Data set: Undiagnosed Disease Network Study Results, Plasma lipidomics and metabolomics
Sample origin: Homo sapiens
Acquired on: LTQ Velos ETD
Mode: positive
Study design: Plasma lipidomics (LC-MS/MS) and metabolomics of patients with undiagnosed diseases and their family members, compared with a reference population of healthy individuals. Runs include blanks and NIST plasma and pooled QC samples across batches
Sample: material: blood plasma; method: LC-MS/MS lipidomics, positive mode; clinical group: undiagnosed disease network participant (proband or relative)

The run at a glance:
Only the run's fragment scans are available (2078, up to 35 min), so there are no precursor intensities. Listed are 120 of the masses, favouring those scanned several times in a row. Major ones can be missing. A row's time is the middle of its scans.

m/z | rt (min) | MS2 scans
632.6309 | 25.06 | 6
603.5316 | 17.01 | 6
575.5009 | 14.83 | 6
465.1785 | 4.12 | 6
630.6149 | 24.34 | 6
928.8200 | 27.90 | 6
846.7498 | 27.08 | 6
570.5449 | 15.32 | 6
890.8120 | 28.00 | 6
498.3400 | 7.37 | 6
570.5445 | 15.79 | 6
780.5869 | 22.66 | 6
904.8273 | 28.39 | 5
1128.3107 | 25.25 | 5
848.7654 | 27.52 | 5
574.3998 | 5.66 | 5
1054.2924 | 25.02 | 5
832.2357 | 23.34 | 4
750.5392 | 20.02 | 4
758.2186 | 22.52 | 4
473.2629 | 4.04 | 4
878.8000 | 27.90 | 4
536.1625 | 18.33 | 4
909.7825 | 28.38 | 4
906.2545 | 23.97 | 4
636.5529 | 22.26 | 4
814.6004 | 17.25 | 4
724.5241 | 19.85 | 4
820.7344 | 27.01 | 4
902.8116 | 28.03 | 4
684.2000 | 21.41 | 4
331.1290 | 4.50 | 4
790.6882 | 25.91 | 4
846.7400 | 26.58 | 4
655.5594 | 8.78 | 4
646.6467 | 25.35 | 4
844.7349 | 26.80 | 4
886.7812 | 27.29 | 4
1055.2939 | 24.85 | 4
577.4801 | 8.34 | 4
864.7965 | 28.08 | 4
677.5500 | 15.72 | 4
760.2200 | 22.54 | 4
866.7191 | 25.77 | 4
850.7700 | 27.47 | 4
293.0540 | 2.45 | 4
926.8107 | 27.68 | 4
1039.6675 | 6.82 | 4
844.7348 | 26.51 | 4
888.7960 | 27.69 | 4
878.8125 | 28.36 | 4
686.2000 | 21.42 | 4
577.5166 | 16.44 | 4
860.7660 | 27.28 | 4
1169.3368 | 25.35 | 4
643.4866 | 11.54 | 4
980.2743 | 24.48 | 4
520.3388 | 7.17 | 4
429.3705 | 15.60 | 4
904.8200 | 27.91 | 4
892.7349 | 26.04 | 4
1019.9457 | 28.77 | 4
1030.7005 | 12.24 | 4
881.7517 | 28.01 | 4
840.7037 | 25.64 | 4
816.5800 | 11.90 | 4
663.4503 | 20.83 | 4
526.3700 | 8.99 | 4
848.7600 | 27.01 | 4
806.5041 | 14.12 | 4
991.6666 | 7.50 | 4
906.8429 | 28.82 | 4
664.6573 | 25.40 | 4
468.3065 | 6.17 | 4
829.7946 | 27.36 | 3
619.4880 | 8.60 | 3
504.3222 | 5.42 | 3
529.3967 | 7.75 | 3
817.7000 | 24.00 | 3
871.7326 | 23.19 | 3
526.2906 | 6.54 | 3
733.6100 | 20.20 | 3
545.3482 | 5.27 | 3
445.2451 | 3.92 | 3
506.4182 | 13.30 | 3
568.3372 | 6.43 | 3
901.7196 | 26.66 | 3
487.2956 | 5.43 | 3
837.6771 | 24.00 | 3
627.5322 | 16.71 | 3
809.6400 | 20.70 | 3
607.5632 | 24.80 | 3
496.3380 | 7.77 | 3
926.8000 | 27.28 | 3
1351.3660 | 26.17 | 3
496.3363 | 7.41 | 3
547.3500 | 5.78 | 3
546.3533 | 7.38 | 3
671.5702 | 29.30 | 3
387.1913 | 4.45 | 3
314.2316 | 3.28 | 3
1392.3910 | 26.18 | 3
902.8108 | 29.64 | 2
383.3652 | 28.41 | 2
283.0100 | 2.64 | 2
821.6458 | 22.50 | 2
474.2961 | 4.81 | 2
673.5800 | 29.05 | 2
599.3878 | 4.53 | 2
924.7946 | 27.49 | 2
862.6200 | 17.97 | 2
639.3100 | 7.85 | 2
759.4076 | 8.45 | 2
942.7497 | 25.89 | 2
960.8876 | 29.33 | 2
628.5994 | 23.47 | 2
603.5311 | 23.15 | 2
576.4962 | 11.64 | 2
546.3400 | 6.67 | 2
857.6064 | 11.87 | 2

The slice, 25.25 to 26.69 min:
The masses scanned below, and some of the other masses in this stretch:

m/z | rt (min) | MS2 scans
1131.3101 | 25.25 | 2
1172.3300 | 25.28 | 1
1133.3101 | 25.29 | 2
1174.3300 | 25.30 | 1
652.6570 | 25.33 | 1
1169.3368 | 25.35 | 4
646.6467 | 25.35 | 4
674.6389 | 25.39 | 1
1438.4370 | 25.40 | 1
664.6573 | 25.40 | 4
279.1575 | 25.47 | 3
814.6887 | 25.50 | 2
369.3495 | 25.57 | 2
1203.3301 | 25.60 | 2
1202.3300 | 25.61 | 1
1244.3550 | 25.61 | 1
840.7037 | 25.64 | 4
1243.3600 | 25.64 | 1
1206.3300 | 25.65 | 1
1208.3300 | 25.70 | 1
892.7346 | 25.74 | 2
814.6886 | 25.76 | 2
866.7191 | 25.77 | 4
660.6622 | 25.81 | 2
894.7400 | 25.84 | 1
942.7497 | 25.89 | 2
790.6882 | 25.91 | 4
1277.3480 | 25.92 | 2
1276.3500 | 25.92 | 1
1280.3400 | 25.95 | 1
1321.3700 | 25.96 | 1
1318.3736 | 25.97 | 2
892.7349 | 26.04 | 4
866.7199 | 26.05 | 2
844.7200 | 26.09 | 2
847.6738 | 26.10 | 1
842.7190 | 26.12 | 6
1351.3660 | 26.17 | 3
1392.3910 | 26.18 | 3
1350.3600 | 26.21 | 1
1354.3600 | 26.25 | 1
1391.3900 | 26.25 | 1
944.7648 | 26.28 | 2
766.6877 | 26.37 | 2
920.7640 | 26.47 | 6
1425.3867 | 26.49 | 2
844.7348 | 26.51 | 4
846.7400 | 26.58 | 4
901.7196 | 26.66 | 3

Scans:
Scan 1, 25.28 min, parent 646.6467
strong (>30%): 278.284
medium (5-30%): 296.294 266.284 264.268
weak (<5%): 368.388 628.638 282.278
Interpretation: Composition C43H84NO2+; not identified further. (p = 0.99).
Peak assignments: 264.268: C18H34N+ | 266.284: C18H36N+ | 278.284: C19H36N+ | 296.294: C19H38NO+

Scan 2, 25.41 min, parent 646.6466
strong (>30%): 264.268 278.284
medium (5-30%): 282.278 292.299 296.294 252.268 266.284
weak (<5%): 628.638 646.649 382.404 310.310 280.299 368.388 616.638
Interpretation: Level 3: Cer 43:1;O2 | C43H85NO3 | [M+H-H2O]+.
Peak assignments: 252.268: C17H34N+ | 264.268: C18H34N+ | 266.284: C18H36N+ | 278.284: C19H36N+ | 282.278: C18H36NO+ | 292.299: C20H38N+ | 296.294: C19H38NO+ | 646.649: precursor

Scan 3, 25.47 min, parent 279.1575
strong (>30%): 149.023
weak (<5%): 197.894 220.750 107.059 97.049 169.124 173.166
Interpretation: Likely formula C16H22O4 ([M+H]+, ion C16H23O4+). (p = 0.95). Likely class: Benzene and substituted derivatives.
Peak assignments: 149.023: C8H5O3+ (loss of C8H18O)
Ranked candidates for C16H22O4 [M+H]+: Dibutyl phthalate, CCCCOC(=O)c1ccccc1C(=O)OCCCC, p=0.29 | Diisobutyl phthalate, CC(C)COC(=O)c1ccccc1C(=O)OCC(C)C, p=0.07 | Octyl hydrogen phthalate, CCCCCCCCOC(=O)c1ccccc1C(=O)O, p=0.07 | other, p=0.57

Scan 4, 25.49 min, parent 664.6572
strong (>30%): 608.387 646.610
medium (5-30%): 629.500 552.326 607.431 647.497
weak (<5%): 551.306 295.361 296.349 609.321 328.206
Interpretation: Composition C43H86NO3+; not identified further. This scan alone may not settle the call. Some main peaks are unassigned, so the spectrum may be mixed.

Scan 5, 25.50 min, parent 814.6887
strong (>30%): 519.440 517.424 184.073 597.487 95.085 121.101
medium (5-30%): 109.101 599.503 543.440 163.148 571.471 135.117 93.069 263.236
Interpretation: triacylglycerol; TG 48:5; C51H88O6; [M+NH4]+.
Peak assignments: 93.069: C7H9+ | 95.085: C7H11+ | 109.101: C8H13+ | 121.101: C9H13+ | 135.117: C10H15+ | 163.148: C12H19+ | 263.236: C18H31O+ | 517.424: C33H57O4+ | 519.440: C33H59O4+ | 543.440: C35H59O4+ | 571.471: C37H63O4+ | 597.487: C39H65O4+ | 599.503: C39H67O4+

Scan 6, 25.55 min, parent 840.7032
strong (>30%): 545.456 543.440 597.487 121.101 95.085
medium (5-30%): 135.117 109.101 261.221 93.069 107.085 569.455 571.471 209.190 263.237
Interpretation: triacylglycerol; TG 50:6; C53H90O6; [M+NH4]+.
Peak assignments: 93.069: C7H9+ | 95.085: C7H11+ | 107.085: C8H11+ | 109.101: C8H13+ | 121.101: C9H13+ | 135.117: C10H15+ | 209.190: C14H25O+ | 261.221: C18H29O+ | 263.237: C18H31O+ | 543.440: C35H59O4+ | 545.456: C35H61O4+ | 569.455: C37H61O4+ | 571.471: C37H63O4+ | 597.487: C39H65O4+

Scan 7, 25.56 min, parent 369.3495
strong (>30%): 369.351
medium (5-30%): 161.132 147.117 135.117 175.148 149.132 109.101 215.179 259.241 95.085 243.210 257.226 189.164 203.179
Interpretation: Composition C27H45+; not identified further. (p = 1.00). Likely class: Steroids and steroid derivatives.
Peak assignments: 95.085: C7H11+ | 109.101: C8H13+ | 135.117: C10H15+ | 147.117: C11H15+ | 149.132: C11H17+ | 161.132: C12H17+ | 175.148: C13H19+ (loss of C14H26) | 189.164: C14H21+ (loss of C13H24) | 203.179: C15H23+ (loss of C12H22) | 215.179: C16H23+ (loss of C11H22) | 243.210: C18H27+ (loss of C9H18) | 257.226: C19H29+ (loss of C8H16) | 259.241: C19H31+ (loss of C8H14) | 369.351: precursor

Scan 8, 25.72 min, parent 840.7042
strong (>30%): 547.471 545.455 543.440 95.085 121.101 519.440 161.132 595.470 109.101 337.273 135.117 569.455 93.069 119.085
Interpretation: [M+NH4]+ of TG 50:6, C53H90O6 (rule-based lipid annotation).
Peak assignments: 93.069: C7H9+ | 95.085: C7H11+ | 109.101: C8H13+ | 119.085: C9H11+ | 121.101: C9H13+ | 135.117: C10H15+ | 161.132: C12H17+ | 337.273: C21H37O3+ | 519.440: C33H59O4+ | 543.440: C35H59O4+ | 545.455: C35H61O4+ | 547.471: C35H63O4+ | 569.455: C37H61O4+ | 595.470: C39H63O4+

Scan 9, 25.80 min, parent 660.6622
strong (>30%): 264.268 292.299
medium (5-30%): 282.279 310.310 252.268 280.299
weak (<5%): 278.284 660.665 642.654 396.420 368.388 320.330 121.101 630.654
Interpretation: ceramide; Cer 44:1;O2; C44H87NO3; [M+H-H2O]+.
Peak assignments: 252.268: C17H34N+ | 264.268: C18H34N+ | 280.299: C19H38N+ | 282.279: C18H36NO+ | 292.299: C20H38N+ | 310.310: C20H40NO+ | 660.665: precursor

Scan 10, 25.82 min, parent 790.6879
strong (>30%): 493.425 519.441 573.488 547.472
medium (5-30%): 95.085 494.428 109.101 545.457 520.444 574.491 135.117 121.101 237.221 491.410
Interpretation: Lipid: TG 46:3 (C49H88O6, [M+NH4]+). Only the total of carbons and double bonds is known.
Peak assignments: 95.085: C7H11+ | 109.101: C8H13+ | 121.101: C9H13+ | 135.117: C10H15+ | 237.221: C16H29O+ | 491.410: C31H55O4+ | 493.425: C31H57O4+ | 519.441: C33H59O4+ | 545.457: C35H61O4+ | 547.472: C35H63O4+ | 573.488: C37H65O4+

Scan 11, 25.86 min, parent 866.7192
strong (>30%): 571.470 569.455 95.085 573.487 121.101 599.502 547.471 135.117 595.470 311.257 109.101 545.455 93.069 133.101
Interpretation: triacylglycerol; TG 52:7; C55H92O6; [M+NH4]+. Sum composition; the individual chains are not resolved.
Peak assignments: 93.069: C7H9+ | 95.085: C7H11+ | 109.101: C8H13+ | 121.101: C9H13+ | 133.101: C10H13+ | 135.117: C10H15+ | 311.257: C19H35O3+ | 545.455: C35H61O4+ | 547.471: C35H63O4+ | 569.455: C37H61O4+ | 571.470: C37H63O4+ | 573.487: C37H65O4+ | 595.470: C39H63O4+ | 599.502: C39H67O4+

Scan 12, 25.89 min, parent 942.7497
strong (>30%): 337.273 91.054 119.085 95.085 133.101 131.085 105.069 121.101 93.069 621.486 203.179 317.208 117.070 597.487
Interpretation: [M+NH4]+ of TG 58:11, C61H96O6 (rule-based lipid annotation). Only the total of carbons and double bonds is known.
Peak assignments: 91.054: C7H7+ | 93.069: C7H9+ | 95.085: C7H11+ | 105.069: C8H9+ | 117.070: C9H9+ | 119.085: C9H11+ | 121.101: C9H13+ | 131.085: C10H11+ | 133.101: C10H13+ | 203.179: C15H23+ | 337.273: C21H37O3+ | 597.487: C39H65O4+ | 621.486: C41H65O4+

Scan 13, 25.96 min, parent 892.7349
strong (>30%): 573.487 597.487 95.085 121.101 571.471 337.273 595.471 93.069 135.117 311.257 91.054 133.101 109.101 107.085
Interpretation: Level 3: TG 54:8 | C57H94O6 | [M+NH4]+.
Peak assignments: 91.054: C7H7+ | 93.069: C7H9+ | 95.085: C7H11+ | 107.085: C8H11+ | 109.101: C8H13+ | 121.101: C9H13+ | 133.101: C10H13+ | 135.117: C10H15+ | 311.257: C19H35O3+ | 337.273: C21H37O3+ | 571.471: C37H63O4+ | 573.487: C37H65O4+ | 595.471: C39H63O4+ | 597.487: C39H65O4+

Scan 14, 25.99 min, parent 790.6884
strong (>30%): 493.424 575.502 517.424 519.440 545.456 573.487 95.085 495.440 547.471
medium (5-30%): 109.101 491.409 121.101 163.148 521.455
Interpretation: Lipid: TG 46:3 (C49H88O6, [M+NH4]+).
Peak assignments: 95.085: C7H11+ | 109.101: C8H13+ | 121.101: C9H13+ | 163.148: C12H19+ | 491.409: C31H55O4+ | 493.424: C31H57O4+ | 495.440: C31H59O4+ | 517.424: C33H57O4+ | 519.440: C33H59O4+ | 521.455: C33H61O4+ | 545.456: C35H61O4+ | 547.471: C35H63O4+ | 573.487: C37H65O4+ | 575.502: C37H67O4+

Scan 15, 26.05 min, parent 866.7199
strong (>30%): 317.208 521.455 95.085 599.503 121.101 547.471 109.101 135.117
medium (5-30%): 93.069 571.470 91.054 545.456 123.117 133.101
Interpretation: triacylglycerol; TG 52:7; C55H92O6; [M+NH4]+.
Peak assignments: 91.054: C7H7+ | 93.069: C7H9+ | 95.085: C7H11+ | 109.101: C8H13+ | 121.101: C9H13+ | 123.117: C9H15+ | 133.101: C10H13+ | 135.117: C10H15+ | 521.455: C33H61O4+ | 545.456: C35H61O4+ | 547.471: C35H63O4+ | 571.470: C37H63O4+ | 599.503: C39H67O4+

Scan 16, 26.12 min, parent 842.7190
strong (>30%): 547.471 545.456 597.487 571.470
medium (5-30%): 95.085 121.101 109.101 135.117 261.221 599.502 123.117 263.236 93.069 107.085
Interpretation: Lipid: TG 50:5 (C53H92O6, [M+NH4]+). Only the total of carbons and double bonds is known.
Peak assignments: 93.069: C7H9+ | 95.085: C7H11+ | 107.085: C8H11+ | 109.101: C8H13+ | 121.101: C9H13+ | 123.117: C9H15+ | 135.117: C10H15+ | 261.221: C18H29O+ | 263.236: C18H31O+ | 545.456: C35H61O4+ | 547.471: C35H63O4+ | 571.470: C37H63O4+ | 597.487: C39H65O4+ | 599.502: C39H67O4+

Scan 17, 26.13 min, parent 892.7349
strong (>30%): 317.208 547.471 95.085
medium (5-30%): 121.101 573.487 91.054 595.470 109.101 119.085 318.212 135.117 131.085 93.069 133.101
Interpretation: [M+NH4]+ of TG 54:8, C57H94O6 (rule-based lipid annotation).
Peak assignments: 91.054: C7H7+ | 93.069: C7H9+ | 95.085: C7H11+ | 109.101: C8H13+ | 119.085: C9H11+ | 121.101: C9H13+ | 131.085: C10H11+ | 133.101: C10H13+ | 135.117: C10H15+ | 547.471: C35H63O4+ | 573.487: C37H65O4+ | 595.470: C39H63O4+

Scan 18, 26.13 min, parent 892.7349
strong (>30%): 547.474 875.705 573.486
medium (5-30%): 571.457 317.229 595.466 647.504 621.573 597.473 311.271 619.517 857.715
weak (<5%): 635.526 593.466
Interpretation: Composition C57H98NO6+; not identified further. (p = 0.97).
Peak assignments: 311.271: C23H35+ | 547.474: C38H61NO+• | 571.457: C36H61NO4+• | 573.486: C37H65O4+ | 597.473: C38H63NO4+• | 647.504: C43H67O4+

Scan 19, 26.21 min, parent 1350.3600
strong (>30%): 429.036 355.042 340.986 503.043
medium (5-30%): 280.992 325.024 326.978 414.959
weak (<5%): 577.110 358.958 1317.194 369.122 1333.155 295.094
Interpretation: Likely siloxane background ion. This scan alone may not settle the call. (p = 0.90)

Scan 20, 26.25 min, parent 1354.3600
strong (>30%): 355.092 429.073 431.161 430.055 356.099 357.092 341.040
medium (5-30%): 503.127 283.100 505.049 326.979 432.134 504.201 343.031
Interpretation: Likely siloxane background ion. This scan alone may not settle the call. (p = 0.93)

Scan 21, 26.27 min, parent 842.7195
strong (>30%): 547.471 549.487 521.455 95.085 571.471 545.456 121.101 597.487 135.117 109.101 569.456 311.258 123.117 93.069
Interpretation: Lipid: TG 50:5 (C53H92O6, [M+NH4]+).
Peak assignments: 93.069: C7H9+ | 95.085: C7H11+ | 109.101: C8H13+ | 121.101: C9H13+ | 123.117: C9H15+ | 135.117: C10H15+ | 311.258: C19H35O3+ | 521.455: C33H61O4+ | 545.456: C35H61O4+ | 547.471: C35H63O4+ | 549.487: C35H65O4+ | 569.456: C37H61O4+ | 571.471: C37H63O4+ | 597.487: C39H65O4+

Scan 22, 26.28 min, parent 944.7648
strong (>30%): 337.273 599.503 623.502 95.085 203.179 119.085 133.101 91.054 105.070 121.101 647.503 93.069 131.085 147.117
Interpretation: Lipid: TG 58:10 (C61H98O6, [M+NH4]+). Only the total of carbons and double bonds is known.
Peak assignments: 91.054: C7H7+ | 93.069: C7H9+ | 95.085: C7H11+ | 105.070: C8H9+ | 119.085: C9H11+ | 121.101: C9H13+ | 131.085: C10H11+ | 133.101: C10H13+ | 147.117: C11H15+ | 203.179: C15H23+ | 337.273: C21H37O3+ | 599.503: C39H67O4+ | 623.502: C41H67O4+ | 647.503: C43H67O4+

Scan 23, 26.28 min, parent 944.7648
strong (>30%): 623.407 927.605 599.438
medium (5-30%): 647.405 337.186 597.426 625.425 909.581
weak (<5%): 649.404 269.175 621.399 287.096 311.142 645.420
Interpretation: Ion formula probably C61H102NO6+. This scan alone may not settle the call. Some main peaks are unassigned, so the spectrum may be mixed.

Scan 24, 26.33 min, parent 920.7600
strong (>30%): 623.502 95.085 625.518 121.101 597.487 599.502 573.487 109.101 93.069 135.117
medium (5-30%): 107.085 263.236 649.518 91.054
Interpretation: Ion formula probably C59H102NO6+.
Peak assignments: 91.054: C7H7+ | 93.069: C7H9+ | 95.085: C7H11+ | 107.085: C8H11+ | 109.101: C8H13+ | 121.101: C9H13+ | 135.117: C10H15+ | 263.236: C18H31O+ | 573.487: C37H65O4+ | 597.487: C39H65O4+ | 599.502: C39H67O4+ | 623.502: C41H67O4+ | 625.518: C41H69O4+ | 649.518: C43H69O4+

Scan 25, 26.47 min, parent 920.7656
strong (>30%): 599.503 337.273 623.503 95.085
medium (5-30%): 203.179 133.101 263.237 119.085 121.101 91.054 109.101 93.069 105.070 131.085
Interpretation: triacylglycerol; TG 56:8; C59H98O6; [M+NH4]+. Only the total of carbons and double bonds is known.
Peak assignments: 91.054: C7H7+ | 93.069: C7H9+ | 95.085: C7H11+ | 105.070: C8H9+ | 109.101: C8H13+ | 119.085: C9H11+ | 121.101: C9H13+ | 131.085: C10H11+ | 133.101: C10H13+ | 203.179: C15H23+ | 263.237: C18H31O+ | 337.273: C21H37O3+ | 599.503: C39H67O4+ | 623.503: C41H67O4+

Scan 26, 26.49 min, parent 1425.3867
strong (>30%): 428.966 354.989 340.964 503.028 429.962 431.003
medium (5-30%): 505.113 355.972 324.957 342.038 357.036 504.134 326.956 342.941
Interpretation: Likely siloxane background ion. This scan alone may not settle the call. (p = 0.93)

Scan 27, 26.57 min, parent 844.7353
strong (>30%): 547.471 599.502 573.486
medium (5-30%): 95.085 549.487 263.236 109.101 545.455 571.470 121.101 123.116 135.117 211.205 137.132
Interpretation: Lipid: TG 50:4 (C53H94O6, [M+NH4]+). Sum composition; the individual chains are not resolved.
Peak assignments: 95.085: C7H11+ | 109.101: C8H13+ | 121.101: C9H13+ | 123.116: C9H15+ | 135.117: C10H15+ | 137.132: C10H17+ | 211.205: C14H27O+ | 263.236: C18H31O+ | 545.455: C35H61O4+ | 547.471: C35H63O4+ | 549.487: C35H65O4+ | 571.470: C37H63O4+ | 573.486: C37H65O4+ | 599.502: C39H67O4+

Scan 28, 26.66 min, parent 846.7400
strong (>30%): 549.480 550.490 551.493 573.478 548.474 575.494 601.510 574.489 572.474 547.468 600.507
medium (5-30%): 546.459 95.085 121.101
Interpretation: Ion formula probably C53H98NO6+. The selected precursor is its M+2 isotope peak.

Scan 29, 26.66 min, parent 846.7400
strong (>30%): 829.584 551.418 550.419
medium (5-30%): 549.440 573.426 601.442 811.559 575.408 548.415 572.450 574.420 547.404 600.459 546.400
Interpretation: Ion formula probably C53H98NO6+. The selected precursor is its M+2 isotope peak.

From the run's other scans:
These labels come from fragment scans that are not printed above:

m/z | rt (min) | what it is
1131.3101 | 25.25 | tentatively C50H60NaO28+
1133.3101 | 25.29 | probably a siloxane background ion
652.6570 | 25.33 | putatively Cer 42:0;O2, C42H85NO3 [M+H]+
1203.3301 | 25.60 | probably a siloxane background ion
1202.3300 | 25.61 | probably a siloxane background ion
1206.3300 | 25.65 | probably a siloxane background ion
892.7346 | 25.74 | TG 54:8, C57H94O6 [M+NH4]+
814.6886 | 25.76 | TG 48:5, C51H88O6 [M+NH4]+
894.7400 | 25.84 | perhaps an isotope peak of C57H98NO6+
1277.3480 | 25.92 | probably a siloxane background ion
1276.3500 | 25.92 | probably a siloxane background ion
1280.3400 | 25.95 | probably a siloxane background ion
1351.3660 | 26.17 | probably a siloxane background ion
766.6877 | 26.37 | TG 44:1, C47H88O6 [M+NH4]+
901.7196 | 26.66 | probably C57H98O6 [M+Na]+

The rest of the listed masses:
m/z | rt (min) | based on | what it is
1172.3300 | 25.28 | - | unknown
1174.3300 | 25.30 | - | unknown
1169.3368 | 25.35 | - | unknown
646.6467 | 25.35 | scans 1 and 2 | Cer 43:1;O2, C43H85NO3 [M+H-H2O]+
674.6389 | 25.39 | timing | probably [M+Na]+ of the molecule that gives 652.6570 (putatively Cer 42:0;O2)
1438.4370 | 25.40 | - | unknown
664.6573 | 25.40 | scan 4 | probably C43H86NO3+ (the spectrum may be mixed)
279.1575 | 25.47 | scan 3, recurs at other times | probably C16H22O4 [M+H]+ (perhaps background, or a peak's tail)
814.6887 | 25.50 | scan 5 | TG 48:5, C51H88O6 [M+NH4]+
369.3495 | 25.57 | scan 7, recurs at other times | C27H45+ (perhaps background, or a peak's tail)
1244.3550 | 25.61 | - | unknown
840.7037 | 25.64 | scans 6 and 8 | TG 50:6, C53H90O6 [M+NH4]+
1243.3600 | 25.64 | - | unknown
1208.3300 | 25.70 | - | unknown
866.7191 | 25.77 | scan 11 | TG 52:7, C55H92O6 [M+NH4]+
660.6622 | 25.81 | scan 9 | Cer 44:1;O2, C44H87NO3 [M+H-H2O]+
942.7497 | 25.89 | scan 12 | TG 58:11, C61H96O6 [M+NH4]+
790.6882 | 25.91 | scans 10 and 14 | TG 46:3, C49H88O6 [M+NH4]+
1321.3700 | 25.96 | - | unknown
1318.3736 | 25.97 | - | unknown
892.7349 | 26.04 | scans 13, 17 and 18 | TG 54:8, C57H94O6 [M+NH4]+
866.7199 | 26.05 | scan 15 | TG 52:7, C55H92O6 [M+NH4]+
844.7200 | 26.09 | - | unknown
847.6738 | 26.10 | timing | probably [M+Na]+ of the molecule that gives 842.7190 (TG 50:5)
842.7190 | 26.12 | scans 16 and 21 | TG 50:5, C53H92O6 [M+NH4]+
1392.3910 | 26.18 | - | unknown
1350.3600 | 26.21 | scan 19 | probably a siloxane background ion
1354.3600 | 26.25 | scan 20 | probably a siloxane background ion
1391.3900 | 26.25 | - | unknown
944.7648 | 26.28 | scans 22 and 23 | TG 58:10, C61H98O6 [M+NH4]+
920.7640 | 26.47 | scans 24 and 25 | TG 56:8, C59H98O6 [M+NH4]+
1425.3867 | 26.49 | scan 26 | probably a siloxane background ion
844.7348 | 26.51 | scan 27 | TG 50:4, C53H94O6 [M+NH4]+
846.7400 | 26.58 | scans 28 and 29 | perhaps an isotope peak of C53H98NO6+

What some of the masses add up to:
- At 25.33 min, 2 masses probably come from one molecule, putatively Cer 42:0;O2 (C42H85NO3): 652.6570 [M+H]+ and 674.6389 [M+Na]+.
- At 26.12 min, 2 masses probably come from one molecule, TG 50:5 (C53H92O6): 842.7190 [M+NH4]+ and 847.6738 [M+Na]+.